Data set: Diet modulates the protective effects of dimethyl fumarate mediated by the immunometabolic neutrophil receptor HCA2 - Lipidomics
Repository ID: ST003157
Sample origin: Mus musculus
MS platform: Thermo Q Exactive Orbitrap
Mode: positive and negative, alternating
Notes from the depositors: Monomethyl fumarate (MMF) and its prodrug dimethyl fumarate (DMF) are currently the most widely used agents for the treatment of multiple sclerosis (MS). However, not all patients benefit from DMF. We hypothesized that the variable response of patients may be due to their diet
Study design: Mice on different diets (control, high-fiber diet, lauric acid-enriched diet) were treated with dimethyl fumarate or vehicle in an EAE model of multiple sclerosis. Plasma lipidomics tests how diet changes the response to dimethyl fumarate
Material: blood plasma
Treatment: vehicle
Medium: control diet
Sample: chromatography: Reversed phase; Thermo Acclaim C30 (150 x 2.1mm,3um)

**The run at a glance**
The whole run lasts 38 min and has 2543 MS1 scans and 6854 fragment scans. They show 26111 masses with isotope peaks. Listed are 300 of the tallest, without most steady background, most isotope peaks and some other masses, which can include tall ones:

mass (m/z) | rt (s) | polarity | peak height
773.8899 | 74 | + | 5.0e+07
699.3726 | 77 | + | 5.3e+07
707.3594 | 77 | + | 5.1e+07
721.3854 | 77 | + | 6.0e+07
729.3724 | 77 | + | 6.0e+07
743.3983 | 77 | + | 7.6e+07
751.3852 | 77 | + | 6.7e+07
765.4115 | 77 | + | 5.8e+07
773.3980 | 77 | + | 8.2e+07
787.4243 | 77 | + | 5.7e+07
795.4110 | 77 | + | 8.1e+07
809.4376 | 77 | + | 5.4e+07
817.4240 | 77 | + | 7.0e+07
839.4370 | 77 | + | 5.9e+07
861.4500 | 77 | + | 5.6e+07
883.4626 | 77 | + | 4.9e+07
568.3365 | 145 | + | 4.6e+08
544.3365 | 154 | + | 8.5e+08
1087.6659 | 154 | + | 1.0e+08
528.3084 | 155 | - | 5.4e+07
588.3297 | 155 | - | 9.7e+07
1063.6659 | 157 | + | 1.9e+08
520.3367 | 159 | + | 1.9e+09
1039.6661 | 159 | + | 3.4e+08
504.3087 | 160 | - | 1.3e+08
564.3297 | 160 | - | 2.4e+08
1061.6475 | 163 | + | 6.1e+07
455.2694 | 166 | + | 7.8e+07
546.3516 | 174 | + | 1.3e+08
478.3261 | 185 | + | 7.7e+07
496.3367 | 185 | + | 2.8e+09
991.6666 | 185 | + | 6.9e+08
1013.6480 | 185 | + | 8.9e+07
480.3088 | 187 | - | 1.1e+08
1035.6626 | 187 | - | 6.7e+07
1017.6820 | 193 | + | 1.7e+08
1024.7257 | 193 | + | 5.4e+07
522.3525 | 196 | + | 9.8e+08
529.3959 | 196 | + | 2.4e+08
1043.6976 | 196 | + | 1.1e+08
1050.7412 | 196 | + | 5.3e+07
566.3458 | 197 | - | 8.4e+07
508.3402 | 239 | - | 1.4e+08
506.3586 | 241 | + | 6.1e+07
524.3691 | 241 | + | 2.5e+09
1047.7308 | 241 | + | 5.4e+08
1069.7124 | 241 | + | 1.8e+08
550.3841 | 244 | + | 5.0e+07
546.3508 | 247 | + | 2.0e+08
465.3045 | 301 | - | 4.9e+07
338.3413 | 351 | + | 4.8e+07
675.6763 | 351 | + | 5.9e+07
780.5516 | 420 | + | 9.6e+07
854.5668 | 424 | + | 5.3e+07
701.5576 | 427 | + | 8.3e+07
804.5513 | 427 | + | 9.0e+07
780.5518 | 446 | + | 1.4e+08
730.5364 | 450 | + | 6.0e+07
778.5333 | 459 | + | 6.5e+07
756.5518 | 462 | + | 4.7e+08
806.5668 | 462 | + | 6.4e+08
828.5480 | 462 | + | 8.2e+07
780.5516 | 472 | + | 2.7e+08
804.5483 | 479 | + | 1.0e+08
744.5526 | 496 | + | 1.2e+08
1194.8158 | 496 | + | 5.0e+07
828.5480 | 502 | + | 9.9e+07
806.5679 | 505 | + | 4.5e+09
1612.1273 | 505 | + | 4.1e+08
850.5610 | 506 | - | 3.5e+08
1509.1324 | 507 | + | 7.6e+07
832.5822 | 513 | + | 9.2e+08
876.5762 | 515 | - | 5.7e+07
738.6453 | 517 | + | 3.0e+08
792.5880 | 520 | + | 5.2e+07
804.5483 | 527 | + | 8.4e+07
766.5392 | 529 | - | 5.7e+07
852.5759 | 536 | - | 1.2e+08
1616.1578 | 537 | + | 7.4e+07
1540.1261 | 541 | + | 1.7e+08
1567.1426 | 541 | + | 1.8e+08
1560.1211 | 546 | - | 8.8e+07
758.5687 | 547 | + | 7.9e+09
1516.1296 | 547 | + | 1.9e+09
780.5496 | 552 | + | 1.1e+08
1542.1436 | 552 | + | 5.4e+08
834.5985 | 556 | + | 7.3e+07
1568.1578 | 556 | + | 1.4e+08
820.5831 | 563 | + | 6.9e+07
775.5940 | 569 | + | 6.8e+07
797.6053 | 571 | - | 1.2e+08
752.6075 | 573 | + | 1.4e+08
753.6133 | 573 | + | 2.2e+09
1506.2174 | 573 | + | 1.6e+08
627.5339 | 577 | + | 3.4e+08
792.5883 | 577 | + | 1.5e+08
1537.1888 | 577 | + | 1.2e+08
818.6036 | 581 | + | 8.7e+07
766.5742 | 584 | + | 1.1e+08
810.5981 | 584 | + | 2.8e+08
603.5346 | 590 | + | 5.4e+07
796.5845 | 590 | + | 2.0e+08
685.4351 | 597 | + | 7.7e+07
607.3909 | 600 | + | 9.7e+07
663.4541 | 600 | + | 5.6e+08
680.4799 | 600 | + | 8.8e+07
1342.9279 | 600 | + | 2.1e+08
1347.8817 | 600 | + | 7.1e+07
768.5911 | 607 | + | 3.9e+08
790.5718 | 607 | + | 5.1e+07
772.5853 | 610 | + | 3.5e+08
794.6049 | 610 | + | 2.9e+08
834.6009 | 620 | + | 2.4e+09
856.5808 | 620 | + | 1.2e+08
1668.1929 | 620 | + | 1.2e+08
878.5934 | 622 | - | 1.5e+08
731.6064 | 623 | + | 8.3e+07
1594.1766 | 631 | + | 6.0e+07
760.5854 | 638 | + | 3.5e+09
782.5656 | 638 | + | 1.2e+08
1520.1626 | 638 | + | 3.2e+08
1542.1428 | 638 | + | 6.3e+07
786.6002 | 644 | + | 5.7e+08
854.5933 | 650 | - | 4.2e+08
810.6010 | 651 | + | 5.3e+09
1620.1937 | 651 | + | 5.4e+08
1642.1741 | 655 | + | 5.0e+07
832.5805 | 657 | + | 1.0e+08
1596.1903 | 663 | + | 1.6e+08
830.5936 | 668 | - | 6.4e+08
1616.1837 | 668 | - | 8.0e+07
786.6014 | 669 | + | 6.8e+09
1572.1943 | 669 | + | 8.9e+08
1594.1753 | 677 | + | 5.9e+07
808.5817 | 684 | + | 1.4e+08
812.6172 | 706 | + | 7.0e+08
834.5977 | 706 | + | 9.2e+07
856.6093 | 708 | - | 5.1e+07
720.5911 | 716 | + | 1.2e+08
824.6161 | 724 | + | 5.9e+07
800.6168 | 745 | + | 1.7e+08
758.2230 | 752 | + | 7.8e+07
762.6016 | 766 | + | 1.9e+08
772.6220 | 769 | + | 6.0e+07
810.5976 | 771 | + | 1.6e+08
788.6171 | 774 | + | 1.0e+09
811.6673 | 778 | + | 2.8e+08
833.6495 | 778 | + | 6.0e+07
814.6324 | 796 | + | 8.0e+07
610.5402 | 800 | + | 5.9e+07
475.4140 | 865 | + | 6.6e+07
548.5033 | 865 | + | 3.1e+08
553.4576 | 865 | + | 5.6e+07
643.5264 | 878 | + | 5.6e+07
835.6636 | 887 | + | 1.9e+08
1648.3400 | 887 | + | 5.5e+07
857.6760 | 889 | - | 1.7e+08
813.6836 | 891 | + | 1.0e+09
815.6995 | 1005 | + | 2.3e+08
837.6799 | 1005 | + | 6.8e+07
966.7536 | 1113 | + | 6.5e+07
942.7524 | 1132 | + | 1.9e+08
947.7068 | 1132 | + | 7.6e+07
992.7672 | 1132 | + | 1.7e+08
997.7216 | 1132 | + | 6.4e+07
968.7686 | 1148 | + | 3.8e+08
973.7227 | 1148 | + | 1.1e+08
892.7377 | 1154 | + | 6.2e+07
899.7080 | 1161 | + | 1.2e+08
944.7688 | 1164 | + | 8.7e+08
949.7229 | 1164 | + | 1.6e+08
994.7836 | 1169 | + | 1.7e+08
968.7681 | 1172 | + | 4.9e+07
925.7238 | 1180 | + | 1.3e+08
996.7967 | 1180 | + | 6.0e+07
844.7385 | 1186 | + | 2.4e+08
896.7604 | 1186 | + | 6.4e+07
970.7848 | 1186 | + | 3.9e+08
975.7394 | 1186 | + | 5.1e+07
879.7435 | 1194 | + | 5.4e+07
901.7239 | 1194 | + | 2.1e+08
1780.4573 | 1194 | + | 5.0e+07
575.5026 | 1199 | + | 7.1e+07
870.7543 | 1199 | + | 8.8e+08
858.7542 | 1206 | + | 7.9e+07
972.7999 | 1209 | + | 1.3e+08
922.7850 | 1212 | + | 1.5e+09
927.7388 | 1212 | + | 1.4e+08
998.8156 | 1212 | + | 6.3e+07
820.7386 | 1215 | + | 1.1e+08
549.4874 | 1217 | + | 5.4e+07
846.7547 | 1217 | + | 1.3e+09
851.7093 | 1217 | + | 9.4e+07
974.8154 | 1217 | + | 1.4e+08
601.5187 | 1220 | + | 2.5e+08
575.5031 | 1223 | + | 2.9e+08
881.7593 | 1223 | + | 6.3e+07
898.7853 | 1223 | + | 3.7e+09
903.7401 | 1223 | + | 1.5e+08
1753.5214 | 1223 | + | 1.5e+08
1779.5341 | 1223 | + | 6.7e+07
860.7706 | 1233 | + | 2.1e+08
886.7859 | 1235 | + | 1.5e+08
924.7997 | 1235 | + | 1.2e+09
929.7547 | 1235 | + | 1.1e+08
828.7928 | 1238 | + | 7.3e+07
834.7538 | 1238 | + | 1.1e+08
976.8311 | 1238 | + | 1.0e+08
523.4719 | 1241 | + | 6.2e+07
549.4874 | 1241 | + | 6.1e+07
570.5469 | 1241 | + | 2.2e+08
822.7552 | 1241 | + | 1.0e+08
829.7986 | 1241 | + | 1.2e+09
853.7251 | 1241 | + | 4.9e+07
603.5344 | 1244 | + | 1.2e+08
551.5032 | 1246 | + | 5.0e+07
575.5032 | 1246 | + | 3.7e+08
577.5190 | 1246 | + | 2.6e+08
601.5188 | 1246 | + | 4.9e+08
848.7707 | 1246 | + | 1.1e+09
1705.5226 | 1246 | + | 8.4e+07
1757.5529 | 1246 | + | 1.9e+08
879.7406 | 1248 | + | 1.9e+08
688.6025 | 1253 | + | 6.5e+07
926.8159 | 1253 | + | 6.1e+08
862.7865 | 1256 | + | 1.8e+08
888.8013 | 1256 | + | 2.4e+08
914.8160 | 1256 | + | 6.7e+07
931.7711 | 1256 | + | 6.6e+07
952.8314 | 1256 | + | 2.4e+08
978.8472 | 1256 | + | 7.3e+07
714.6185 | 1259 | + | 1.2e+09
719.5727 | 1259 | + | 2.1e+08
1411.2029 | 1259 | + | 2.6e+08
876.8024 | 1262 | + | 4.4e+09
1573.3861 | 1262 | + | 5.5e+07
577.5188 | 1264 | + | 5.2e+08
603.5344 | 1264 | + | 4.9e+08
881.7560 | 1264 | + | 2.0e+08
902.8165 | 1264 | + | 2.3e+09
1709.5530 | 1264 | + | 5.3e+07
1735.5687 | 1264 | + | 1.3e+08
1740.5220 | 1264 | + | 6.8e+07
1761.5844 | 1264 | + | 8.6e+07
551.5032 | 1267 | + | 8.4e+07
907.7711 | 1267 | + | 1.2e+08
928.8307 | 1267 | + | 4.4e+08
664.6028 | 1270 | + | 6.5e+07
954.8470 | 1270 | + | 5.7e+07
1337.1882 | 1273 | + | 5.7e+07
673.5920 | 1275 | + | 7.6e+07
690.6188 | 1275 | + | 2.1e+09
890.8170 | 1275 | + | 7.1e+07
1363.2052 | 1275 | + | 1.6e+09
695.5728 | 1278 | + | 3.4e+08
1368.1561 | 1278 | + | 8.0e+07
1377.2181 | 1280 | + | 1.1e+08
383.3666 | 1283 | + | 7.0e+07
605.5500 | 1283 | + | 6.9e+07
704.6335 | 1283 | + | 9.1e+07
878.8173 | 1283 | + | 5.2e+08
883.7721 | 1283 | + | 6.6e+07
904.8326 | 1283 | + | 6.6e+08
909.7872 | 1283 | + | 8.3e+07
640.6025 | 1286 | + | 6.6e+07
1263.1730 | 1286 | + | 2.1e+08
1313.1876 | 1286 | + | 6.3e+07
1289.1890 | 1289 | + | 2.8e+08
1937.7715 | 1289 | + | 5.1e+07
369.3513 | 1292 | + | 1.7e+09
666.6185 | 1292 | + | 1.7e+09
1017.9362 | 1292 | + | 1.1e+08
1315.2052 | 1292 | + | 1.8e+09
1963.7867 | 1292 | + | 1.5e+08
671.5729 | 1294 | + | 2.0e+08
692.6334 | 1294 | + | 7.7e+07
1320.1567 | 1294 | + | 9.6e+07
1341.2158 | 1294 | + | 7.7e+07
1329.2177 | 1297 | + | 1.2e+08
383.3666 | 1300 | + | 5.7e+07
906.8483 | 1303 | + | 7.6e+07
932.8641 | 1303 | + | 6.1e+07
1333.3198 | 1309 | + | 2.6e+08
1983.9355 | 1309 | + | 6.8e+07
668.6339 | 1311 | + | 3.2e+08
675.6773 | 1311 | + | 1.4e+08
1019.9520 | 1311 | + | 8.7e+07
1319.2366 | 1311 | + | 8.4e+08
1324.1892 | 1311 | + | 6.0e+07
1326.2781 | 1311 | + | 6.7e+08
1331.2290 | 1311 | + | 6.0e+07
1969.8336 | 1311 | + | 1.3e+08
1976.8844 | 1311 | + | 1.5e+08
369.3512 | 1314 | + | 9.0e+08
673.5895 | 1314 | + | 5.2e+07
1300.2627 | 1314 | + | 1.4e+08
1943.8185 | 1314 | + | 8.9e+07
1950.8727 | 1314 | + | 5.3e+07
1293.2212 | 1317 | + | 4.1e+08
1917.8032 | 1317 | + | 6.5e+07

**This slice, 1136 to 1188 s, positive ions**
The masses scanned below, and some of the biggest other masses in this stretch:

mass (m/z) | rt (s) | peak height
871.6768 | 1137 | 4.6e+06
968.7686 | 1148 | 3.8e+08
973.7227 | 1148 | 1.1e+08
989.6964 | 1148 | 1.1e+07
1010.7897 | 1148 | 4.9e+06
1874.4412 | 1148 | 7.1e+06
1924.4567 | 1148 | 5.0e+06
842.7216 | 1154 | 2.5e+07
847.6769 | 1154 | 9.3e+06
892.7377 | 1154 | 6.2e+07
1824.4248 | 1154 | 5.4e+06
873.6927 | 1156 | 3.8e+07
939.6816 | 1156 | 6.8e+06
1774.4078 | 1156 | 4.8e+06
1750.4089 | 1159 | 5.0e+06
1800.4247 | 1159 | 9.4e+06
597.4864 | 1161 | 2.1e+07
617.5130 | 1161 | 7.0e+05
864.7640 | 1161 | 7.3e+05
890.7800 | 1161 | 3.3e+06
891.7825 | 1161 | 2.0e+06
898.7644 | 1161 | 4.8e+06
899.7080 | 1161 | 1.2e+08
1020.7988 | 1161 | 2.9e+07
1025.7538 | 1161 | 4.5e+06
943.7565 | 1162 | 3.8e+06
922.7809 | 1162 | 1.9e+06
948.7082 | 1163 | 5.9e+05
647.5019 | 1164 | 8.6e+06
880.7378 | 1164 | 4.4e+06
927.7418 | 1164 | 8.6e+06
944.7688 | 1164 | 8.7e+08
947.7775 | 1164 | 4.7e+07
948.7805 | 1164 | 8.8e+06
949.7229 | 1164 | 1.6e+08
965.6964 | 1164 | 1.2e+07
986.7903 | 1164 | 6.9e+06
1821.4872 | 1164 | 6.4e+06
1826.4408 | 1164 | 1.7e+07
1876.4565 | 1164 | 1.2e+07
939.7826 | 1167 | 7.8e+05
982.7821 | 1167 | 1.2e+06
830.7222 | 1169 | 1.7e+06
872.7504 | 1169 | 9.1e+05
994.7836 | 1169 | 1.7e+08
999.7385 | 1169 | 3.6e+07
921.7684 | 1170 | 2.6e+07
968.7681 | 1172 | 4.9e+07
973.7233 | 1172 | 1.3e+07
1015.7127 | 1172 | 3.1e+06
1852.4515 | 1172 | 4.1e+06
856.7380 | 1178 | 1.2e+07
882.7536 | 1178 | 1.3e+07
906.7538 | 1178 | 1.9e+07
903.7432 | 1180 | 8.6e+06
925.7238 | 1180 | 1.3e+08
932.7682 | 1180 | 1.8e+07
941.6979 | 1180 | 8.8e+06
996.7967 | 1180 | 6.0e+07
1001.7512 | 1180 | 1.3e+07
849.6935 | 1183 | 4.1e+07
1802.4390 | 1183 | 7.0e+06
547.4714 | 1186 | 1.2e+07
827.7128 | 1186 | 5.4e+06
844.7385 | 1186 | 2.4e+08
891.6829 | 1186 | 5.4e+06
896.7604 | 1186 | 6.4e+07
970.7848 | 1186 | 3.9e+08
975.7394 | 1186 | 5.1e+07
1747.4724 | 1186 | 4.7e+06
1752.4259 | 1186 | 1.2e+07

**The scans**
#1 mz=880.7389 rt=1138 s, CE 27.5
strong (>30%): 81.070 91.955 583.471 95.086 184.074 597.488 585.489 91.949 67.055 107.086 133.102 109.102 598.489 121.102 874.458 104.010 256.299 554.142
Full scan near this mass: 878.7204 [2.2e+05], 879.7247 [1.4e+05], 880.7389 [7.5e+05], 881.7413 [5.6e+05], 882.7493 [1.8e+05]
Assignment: Level 4: C56H98NO6+.
Fragment ions: m/z 67.055 C5H7+; m/z 81.070 C6H9+; m/z 95.086 C7H11+; m/z 107.086 C8H11+; m/z 109.102 C8H13+; m/z 121.102 C9H13+; m/z 133.102 C10H13+; m/z 256.299 C17H38N+; m/z 583.471 C38H63O4+; m/z 585.489 C38H65O4+; m/z 597.488 C39H65O4+; m/z 598.489 C38H64NO4+

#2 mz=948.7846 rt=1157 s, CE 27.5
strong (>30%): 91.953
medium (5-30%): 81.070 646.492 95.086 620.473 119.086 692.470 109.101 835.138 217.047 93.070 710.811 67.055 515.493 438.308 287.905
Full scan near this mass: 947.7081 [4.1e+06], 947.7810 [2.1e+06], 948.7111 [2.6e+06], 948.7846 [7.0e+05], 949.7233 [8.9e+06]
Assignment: Best ion formula, uncertain: C61H104NO6+. The selected precursor is its M+2 isotope peak. The spectrum may be mixed.

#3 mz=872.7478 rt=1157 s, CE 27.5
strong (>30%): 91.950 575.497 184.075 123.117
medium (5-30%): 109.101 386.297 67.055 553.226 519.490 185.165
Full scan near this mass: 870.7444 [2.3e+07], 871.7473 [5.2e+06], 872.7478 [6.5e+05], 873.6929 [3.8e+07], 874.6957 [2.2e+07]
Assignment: Best ion formula, uncertain: C51H103NO7P+.

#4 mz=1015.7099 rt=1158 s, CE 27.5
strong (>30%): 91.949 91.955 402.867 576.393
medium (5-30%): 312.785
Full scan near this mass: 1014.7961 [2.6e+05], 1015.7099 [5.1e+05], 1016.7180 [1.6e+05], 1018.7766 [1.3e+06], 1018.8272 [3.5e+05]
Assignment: Best ion formula, uncertain: C65H100KO6+. Another ion of the same compound would help confirm this. Some main peaks are unassigned, so the spectrum may be mixed.

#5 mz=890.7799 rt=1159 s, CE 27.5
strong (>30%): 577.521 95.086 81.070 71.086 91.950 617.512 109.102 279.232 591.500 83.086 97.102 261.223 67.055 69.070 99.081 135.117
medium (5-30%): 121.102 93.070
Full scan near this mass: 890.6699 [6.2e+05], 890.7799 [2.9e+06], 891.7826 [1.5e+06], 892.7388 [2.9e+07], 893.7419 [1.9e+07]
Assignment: Ion C55H104NO7+, likely [M+NH4]+ of C55H100O7; structure open.
Fragment ions: m/z 67.055 C5H7+; m/z 69.070 C5H9+; m/z 71.086 C5H11+; m/z 81.070 C6H9+; m/z 83.086 C6H11+; m/z 93.070 C7H9+; m/z 95.086 C7H11+; m/z 97.102 C7H13+; m/z 99.081 C6H11O+; m/z 109.102 C8H13+; m/z 121.102 C9H13+; m/z 135.117 C10H15+; m/z 261.223 C18H29O+; m/z 279.232 C18H31O2+; m/z 577.521 C37H69O4+; m/z 591.500 C37H67O5+; m/z 617.512 C39H69O5+

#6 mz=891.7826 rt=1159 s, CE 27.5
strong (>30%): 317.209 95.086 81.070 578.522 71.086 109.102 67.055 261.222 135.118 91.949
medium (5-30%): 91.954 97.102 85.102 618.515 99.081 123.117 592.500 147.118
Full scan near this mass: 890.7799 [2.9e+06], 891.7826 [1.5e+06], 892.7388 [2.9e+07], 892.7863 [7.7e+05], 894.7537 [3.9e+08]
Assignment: Ion formula C55H104NO7+; adduct and structure open. Likely class: Glycerolipids. The selected precursor is its M+1 isotope peak.

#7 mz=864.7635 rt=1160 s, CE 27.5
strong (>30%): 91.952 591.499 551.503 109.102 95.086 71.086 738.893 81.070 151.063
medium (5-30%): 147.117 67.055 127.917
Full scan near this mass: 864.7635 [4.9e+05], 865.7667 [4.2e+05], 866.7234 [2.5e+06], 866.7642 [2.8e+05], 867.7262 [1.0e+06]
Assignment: Best ion formula, uncertain: C53H102NO7+. This scan alone may not settle the call.
Fragment ions: m/z 67.055 C5H7+; m/z 71.086 C5H11+; m/z 81.070 C6H9+; m/z 95.086 C7H11+; m/z 109.102 C8H13+; m/z 147.117 C11H15+; m/z 151.063 C8H9NO2+•; m/z 551.503 C35H67O4+; m/z 591.499 C37H67O5+

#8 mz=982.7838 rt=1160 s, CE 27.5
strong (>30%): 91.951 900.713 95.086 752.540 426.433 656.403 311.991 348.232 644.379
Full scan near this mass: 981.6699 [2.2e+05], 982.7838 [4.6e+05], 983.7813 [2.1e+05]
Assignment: Best ion formula, uncertain: C64H104NO6+. This scan alone may not settle the call.
Fragment ions: m/z 95.086 C7H11+; m/z 348.232 C24H30NO+; m/z 426.433 C27H56NO2+; m/z 752.540 C50H72O5+•; m/z 900.713 C58H94NO6+

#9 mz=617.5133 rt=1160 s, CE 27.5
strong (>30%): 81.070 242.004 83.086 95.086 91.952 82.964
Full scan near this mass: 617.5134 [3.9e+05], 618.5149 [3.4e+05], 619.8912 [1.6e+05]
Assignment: Appears at about the same time as scan 5, which has this ion among its fragments, so it may be a piece broken off in the ion source. Going by this scan only: Best ion formula, uncertain: C39H69O5+.
Fragment ions: m/z 81.070 C6H9+; m/z 83.086 C6H11+; m/z 95.086 C7H11+

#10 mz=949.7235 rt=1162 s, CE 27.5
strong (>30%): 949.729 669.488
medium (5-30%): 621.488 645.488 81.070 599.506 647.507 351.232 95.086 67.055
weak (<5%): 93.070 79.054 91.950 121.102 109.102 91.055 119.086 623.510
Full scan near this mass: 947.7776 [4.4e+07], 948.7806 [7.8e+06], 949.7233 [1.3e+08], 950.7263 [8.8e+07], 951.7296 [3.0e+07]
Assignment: Best ion formula, uncertain: C61H98NaO6+.
Fragment ions: m/z 67.055 C5H7+; m/z 79.054 C6H7+; m/z 81.070 C6H9+; m/z 91.055 C7H7+; m/z 93.070 C7H9+; m/z 95.086 C7H11+; m/z 109.102 C8H13+; m/z 119.086 C9H11+; m/z 121.102 C9H13+; m/z 623.510 C41H67O4+; m/z 949.729 C61H98NaO6+ (precursor)

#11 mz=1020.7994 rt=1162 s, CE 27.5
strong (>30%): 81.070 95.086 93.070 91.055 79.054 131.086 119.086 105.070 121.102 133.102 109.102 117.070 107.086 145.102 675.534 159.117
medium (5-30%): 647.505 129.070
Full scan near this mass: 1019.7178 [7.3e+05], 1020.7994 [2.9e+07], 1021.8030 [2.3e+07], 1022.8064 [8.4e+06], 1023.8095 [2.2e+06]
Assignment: Ion formula C67H106NO6+; adduct and structure open. Likely class: Glycerolipids.
Fragment ions: m/z 79.054 C6H7+; m/z 81.070 C6H9+; m/z 91.055 C7H7+; m/z 93.070 C7H9+; m/z 95.086 C7H11+; m/z 105.070 C8H9+; m/z 107.086 C8H11+; m/z 109.102 C8H13+; m/z 117.070 C9H9+; m/z 119.086 C9H11+; m/z 121.102 C9H13+; m/z 129.070 C10H9+; m/z 131.086 C10H11+; m/z 133.102 C10H13+; m/z 145.102 C11H13+; m/z 159.117 C12H15+; m/z 647.505 C43H67O4+; m/z 675.534 C45H71O4+

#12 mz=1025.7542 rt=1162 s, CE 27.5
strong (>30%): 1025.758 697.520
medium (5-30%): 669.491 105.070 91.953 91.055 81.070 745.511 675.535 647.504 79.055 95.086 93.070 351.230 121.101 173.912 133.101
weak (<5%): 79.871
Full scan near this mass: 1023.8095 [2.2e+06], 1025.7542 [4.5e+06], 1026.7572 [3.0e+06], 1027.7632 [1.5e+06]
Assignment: Best ion formula, uncertain: C67H102NaO6+.
Fragment ions: m/z 79.055 C6H7+; m/z 81.070 C6H9+; m/z 91.055 C7H7+; m/z 93.070 C7H9+; m/z 95.086 C7H11+; m/z 105.070 C8H9+; m/z 121.101 C9H13+; m/z 133.101 C10H13+; m/z 1025.758 C67H102NaO6+ (precursor)

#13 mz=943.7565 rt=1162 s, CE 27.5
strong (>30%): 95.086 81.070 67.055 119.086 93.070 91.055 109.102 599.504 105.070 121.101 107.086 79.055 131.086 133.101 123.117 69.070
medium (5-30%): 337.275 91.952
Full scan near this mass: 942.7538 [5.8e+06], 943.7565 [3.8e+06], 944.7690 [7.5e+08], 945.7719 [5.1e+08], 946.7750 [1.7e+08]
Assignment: Best ion formula, uncertain: C61H100NO6+.

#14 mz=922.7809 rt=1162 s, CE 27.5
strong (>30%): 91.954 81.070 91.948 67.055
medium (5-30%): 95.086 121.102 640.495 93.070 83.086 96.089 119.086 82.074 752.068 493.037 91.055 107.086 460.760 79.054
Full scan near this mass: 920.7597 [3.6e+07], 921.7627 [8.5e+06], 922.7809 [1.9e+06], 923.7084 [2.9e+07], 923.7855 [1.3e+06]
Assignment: Best ion formula, uncertain: C59H104NO6+. This scan alone may not settle the call.
Fragment ions: m/z 67.055 C5H7+; m/z 79.054 C6H7+; m/z 81.070 C6H9+; m/z 83.086 C6H11+; m/z 91.055 C7H7+; m/z 93.070 C7H9+; m/z 95.086 C7H11+; m/z 107.086 C8H11+; m/z 119.086 C9H11+; m/z 121.102 C9H13+; m/z 640.495 C40H66NO5+

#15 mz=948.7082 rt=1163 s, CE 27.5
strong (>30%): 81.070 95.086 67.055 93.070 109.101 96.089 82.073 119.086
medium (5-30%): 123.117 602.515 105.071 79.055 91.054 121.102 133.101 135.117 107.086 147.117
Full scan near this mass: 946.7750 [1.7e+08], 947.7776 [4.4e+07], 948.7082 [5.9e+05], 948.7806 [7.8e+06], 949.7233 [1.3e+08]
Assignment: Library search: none. Formula: undetermined. By mass alone: 147.117 C11H15+, 135.117 C10H15+, 133.101 C10H13+, 123.117 C9H15+, 121.102 C9H13+, 119.086 C9H11+, 109.101 C8H13+, 107.086 C8H11+, 105.071 C8H9+, 95.086 C7H11+, 93.070 C7H9+, 91.054 C7H7+, 81.070 C6H9+, 79.055 C6H7+, 67.055 C5H7+. Possible markers: 91.054 (benzyl or tropylium). The spectrum may be mixed.

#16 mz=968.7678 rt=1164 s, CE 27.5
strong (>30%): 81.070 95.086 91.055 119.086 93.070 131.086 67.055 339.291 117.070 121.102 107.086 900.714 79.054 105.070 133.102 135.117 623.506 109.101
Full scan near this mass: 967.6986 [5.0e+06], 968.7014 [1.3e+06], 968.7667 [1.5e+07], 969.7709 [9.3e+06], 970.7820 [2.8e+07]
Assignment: Ion formula C63H102NO6+; adduct and structure open.
Fragment ions: m/z 67.055 C5H7+; m/z 79.054 C6H7+; m/z 81.070 C6H9+; m/z 91.055 C7H7+; m/z 93.070 C7H9+; m/z 95.086 C7H11+; m/z 105.070 C8H9+; m/z 107.086 C8H11+; m/z 109.101 C8H13+; m/z 117.070 C9H9+; m/z 119.086 C9H11+; m/z 121.102 C9H13+; m/z 131.086 C10H11+; m/z 133.102 C10H13+; m/z 135.117 C10H15+; m/z 339.291 C21H39O3+; m/z 623.506 C41H67O4+; m/z 900.714 C58H94NO6+

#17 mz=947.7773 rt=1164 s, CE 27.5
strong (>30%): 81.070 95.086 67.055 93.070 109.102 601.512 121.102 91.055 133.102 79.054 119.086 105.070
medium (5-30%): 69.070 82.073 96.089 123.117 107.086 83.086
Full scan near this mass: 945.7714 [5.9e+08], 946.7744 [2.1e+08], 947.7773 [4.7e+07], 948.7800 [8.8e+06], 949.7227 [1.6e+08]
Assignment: Ion formula C60H103N2O6+; adduct and structure open. Another ion of the same compound would help confirm this.
Fragment ions: m/z 67.055 C5H7+; m/z 69.070 C5H9+; m/z 79.054 C6H7+; m/z 81.070 C6H9+; m/z 83.086 C6H11+; m/z 91.055 C7H7+; m/z 93.070 C7H9+; m/z 95.086 C7H11+; m/z 105.070 C8H9+; m/z 107.086 C8H11+; m/z 109.102 C8H13+; m/z 119.086 C9H11+; m/z 121.102 C9H13+; m/z 123.117 C9H15+; m/z 133.102 C10H13+; m/z 601.512 C41H65N2O+

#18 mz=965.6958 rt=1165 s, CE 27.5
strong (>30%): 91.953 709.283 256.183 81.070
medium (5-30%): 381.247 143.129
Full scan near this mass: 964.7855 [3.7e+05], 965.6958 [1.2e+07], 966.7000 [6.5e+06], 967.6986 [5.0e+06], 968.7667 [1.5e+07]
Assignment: Elutes with scan 10, and together they fit one molecule, C61H98O6, as [M+Na]+ there and [M+K]+ here. That would make the ion C61H98KO6+.

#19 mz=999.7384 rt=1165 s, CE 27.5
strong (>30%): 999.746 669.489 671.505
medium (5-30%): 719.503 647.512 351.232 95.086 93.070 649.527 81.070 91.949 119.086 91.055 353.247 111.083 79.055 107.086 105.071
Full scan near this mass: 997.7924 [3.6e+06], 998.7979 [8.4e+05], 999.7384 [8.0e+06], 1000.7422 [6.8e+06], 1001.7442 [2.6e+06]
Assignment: Comes out with scan 4, and the two masses fit one molecule, C65H100O6, as [M+K]+ there and [M+Na]+ here. That would make the ion C65H100NaO6+.
Fragment ions: m/z 79.055 C6H7+; m/z 81.070 C6H9+; m/z 91.055 C7H7+; m/z 93.070 C7H9+; m/z 95.086 C7H11+; m/z 105.071 C8H9+; m/z 107.086 C8H11+; m/z 119.086 C9H11+; m/z 999.746 C65H100NaO6+ (precursor)

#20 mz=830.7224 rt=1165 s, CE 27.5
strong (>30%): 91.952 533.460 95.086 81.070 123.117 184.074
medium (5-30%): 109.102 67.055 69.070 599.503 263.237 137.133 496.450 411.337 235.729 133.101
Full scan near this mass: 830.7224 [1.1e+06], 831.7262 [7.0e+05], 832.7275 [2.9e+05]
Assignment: Lipid: TG 49:4 (C52H92O6, [M+NH4]+). Sum composition; the individual chains are not resolved.
Fragment ions: m/z 67.055 C5H7+; m/z 69.070 C5H9+; m/z 81.070 C6H9+; m/z 95.086 C7H11+; m/z 109.102 C8H13+; m/z 123.117 C9H15+; m/z 133.101 C10H13+; m/z 137.133 C10H17+; m/z 263.237 C18H31O+; m/z 533.460 C34H61O4+; m/z 599.503 C39H67O4+

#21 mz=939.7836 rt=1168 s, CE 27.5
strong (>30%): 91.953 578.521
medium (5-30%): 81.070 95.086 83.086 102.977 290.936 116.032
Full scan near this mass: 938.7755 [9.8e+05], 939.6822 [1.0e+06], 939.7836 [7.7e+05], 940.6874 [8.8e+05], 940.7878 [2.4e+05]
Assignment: Best ion formula, uncertain: C59H104NO7+. The selected precursor is its M+1 isotope peak. The spectrum may be mixed.

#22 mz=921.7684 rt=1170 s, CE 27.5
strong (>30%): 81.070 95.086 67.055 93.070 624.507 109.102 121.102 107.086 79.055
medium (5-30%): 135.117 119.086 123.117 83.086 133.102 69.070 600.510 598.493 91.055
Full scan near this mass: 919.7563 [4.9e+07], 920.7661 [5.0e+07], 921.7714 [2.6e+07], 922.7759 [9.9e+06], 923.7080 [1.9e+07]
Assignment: Best ion formula, uncertain: C59H102NO6+.

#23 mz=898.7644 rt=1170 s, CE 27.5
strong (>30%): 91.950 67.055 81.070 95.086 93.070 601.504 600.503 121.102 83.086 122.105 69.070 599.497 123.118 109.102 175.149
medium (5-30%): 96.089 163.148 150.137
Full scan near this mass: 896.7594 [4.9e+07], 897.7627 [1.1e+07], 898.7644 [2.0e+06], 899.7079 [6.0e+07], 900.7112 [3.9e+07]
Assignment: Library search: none. Formula: undetermined. By mass alone: 123.118 C9H15+, 121.102 C9H13+, 109.102 C8H13+, 95.086 C7H11+, 93.070 C7H9+, 83.086 C6H11+, 81.070 C6H9+, 69.070 C5H9+, 67.055 C5H7+.

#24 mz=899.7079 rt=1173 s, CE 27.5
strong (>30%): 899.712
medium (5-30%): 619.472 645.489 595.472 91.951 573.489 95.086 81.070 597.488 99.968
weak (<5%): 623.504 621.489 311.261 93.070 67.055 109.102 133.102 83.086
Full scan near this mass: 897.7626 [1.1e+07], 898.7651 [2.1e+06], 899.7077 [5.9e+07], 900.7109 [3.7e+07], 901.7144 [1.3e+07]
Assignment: Best ion formula, uncertain: C57H96NaO6+.
Fragment ions: m/z 67.055 C5H7+; m/z 81.070 C6H9+; m/z 83.086 C6H11+; m/z 93.070 C7H9+; m/z 95.086 C7H11+; m/z 109.102 C8H13+; m/z 133.102 C10H13+; m/z 311.261 C19H35O3+; m/z 899.712 C57H96NaO6+ (precursor)

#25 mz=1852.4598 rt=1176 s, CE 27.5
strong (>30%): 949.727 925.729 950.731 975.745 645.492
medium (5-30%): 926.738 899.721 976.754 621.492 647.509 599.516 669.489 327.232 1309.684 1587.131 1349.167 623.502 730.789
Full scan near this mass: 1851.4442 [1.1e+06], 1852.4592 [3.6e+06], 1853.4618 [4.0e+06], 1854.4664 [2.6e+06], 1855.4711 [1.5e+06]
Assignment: Best ion formula, uncertain: C120H196NaO12+. Another ion of the same compound would help confirm this. Some main peaks are unassigned, so the spectrum may be mixed.

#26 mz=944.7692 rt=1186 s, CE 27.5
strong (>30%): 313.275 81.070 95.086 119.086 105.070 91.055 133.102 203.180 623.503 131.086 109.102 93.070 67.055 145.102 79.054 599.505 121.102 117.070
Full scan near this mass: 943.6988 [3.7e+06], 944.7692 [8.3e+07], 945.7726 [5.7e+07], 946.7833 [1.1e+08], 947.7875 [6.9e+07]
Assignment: This mass peaks at the same time as that of scan 10, and the two masses fit one molecule, C61H98O6, as [M+Na]+ there and [M+NH4]+ here. Lipid TG 58:10 (C61H98O6, [M+NH4]+), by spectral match.
Fragment ions: m/z 91.055 C7H7+; m/z 93.070 C7H9+; m/z 95.086 C7H11+; m/z 105.070 C8H9+; m/z 109.102 C8H13+; m/z 117.070 C9H9+; m/z 119.086 C9H11+; m/z 121.102 C9H13+; m/z 131.086 C10H11+; m/z 133.102 C10H13+; m/z 145.102 C11H13+; m/z 203.180 C15H23+; m/z 313.275 C19H37O3+; m/z 599.505 C39H67O4+; m/z 623.503 C41H67O4+

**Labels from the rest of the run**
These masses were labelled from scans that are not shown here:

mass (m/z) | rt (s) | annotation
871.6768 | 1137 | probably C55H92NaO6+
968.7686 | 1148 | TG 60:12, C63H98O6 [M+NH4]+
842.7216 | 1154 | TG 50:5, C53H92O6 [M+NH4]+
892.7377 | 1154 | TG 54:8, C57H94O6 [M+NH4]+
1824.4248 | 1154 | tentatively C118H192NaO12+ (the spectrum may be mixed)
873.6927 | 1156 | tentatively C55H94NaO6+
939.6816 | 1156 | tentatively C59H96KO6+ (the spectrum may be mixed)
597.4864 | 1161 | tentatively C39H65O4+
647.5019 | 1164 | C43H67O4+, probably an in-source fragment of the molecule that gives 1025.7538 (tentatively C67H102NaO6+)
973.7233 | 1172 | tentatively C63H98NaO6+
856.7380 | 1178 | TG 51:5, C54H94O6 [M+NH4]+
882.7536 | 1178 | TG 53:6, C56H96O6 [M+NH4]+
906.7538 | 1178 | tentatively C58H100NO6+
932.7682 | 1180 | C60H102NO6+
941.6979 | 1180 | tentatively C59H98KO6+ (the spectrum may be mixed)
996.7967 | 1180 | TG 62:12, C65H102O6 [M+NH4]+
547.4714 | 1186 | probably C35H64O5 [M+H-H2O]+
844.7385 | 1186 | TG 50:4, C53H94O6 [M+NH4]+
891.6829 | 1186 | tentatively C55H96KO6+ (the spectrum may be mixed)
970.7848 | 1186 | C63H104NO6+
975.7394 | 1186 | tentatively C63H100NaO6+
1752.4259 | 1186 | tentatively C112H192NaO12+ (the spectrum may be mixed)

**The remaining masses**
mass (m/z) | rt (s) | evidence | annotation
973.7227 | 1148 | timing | probably [M+Na]+ of the molecule that gives 968.7686 (TG 60:12)
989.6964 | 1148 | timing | probably [M+K]+ of the molecule that gives 968.7686 (TG 60:12)
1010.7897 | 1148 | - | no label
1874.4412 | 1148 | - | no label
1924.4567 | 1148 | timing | probably [2M+Na]+ of the molecule that gives 968.7686 (TG 60:12)
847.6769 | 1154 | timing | probably [M+Na]+ of the molecule that gives 842.7216 (TG 50:5)
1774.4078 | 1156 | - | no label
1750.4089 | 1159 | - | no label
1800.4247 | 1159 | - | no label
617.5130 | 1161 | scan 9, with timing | C39H69O5+, probably an in-source fragment of the molecule that gives 890.7800 (C55H100O7)
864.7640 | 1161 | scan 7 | tentatively C53H102NO7+
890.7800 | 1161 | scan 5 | probably C55H100O7 [M+NH4]+
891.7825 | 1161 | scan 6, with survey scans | probably an isotope peak of 890.7800
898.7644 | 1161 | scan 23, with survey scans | probably an isotope peak of 894.7535
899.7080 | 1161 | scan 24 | tentatively C57H96NaO6+
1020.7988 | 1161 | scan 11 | C67H106NO6+
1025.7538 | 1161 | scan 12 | tentatively C67H102NaO6+
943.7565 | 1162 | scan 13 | perhaps an isotope peak of C61H100NO6+
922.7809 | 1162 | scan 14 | tentatively C59H104NO6+
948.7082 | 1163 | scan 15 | no label
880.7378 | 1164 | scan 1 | C56H98NO6+
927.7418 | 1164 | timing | probably [M+H]+ of the molecule that gives 944.7688 (putatively TG 58:10)
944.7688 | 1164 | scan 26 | putatively TG 58:10, C61H98O6 [M+NH4]+
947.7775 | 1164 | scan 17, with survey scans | probably an isotope peak of 944.7688, and not the ion that its scan alone suggests
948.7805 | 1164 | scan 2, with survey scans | probably an isotope peak of 944.7688
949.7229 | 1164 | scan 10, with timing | probably [M+Na]+ of the molecule that gives 944.7688 (putatively TG 58:10)
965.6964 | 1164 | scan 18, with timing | probably [M+K]+ of the molecule that gives 944.7688 (putatively TG 58:10)
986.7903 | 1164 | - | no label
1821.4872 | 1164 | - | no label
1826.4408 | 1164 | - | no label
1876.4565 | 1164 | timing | probably [2M+Na]+ of the molecule that gives 944.7688 (putatively TG 58:10)
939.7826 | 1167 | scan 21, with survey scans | probably an isotope peak of 938.7788
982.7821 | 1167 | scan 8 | tentatively C64H104NO6+
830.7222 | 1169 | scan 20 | TG 49:4, C52H92O6 [M+NH4]+
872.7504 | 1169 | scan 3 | tentatively C51H103NO7P+
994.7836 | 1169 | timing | probably [M+NH4]+ of the molecule that gives 999.7385 (tentatively C65H100O6)
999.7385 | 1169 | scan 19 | tentatively C65H100NaO6+, which with 994.7836 and 1015.7127 fits [M+Na]+ of C65H100O6
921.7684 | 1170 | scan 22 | perhaps an isotope peak of C59H102NO6+
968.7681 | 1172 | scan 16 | C63H102NO6+
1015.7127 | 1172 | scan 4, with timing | probably [M+K]+ of the molecule that gives 999.7385 (tentatively C65H100O6)
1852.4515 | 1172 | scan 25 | tentatively C120H196NaO12+ (the spectrum may be mixed)
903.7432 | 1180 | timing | probably [M+H]+ of the molecule that gives 941.6979 (tentatively C59H98O6)
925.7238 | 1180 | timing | probably [M+Na]+ of the molecule that gives 941.6979 (tentatively C59H98O6)
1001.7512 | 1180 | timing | probably [M+Na]+ of the molecule that gives 996.7967 (TG 62:12)
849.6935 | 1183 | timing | probably [M+Na]+ of the molecule that gives 844.7385 (TG 50:4)
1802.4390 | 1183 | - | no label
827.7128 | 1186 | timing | probably [M+H]+ of the molecule that gives 844.7385 (TG 50:4)
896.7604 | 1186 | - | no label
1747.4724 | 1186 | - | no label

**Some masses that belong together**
- At 1148 s, 4 masses probably come from one molecule, TG 60:12 (C63H98O6): 968.7686 [M+NH4]+, 973.7227 [M+Na]+, 989.6964 [M+K]+ and 1924.4567 [2M+Na]+.
- At 1154 s, 2 masses probably come from one molecule, TG 50:5 (C53H92O6): 842.7216 [M+NH4]+ and 847.6769 [M+Na]+.
- At 1161 s, 2 masses probably come from one molecule, C55H100O7: 890.7800 [M+NH4]+ and 617.5130 fragment.
- At 1164 s, 5 masses probably come from one molecule, putatively TG 58:10 (C61H98O6): 944.7688 [M+NH4]+, 927.7418 [M+H]+, 949.7229 [M+Na]+, 965.6964 [M+K]+ and 1876.4565 [2M+Na]+.
- At 1169 s, 3 masses probably come from one molecule, C65H100O6: 999.7385 [M+Na]+, 994.7836 [M+NH4]+ and 1015.7127 [M+K]+.
- At 1180 s, 2 masses probably come from one molecule, TG 62:12 (C65H102O6): 996.7967 [M+NH4]+ and 1001.7512 [M+Na]+.
- At 1180 s, 3 masses probably come from one molecule, C59H98O6: 941.6979 [M+K]+, 903.7432 [M+H]+ and 925.7238 [M+Na]+.
- At 1186 s, 3 masses probably come from one molecule, TG 50:4 (C53H94O6): 844.7385 [M+NH4]+, 827.7128 [M+H]+ and 849.6935 [M+Na]+.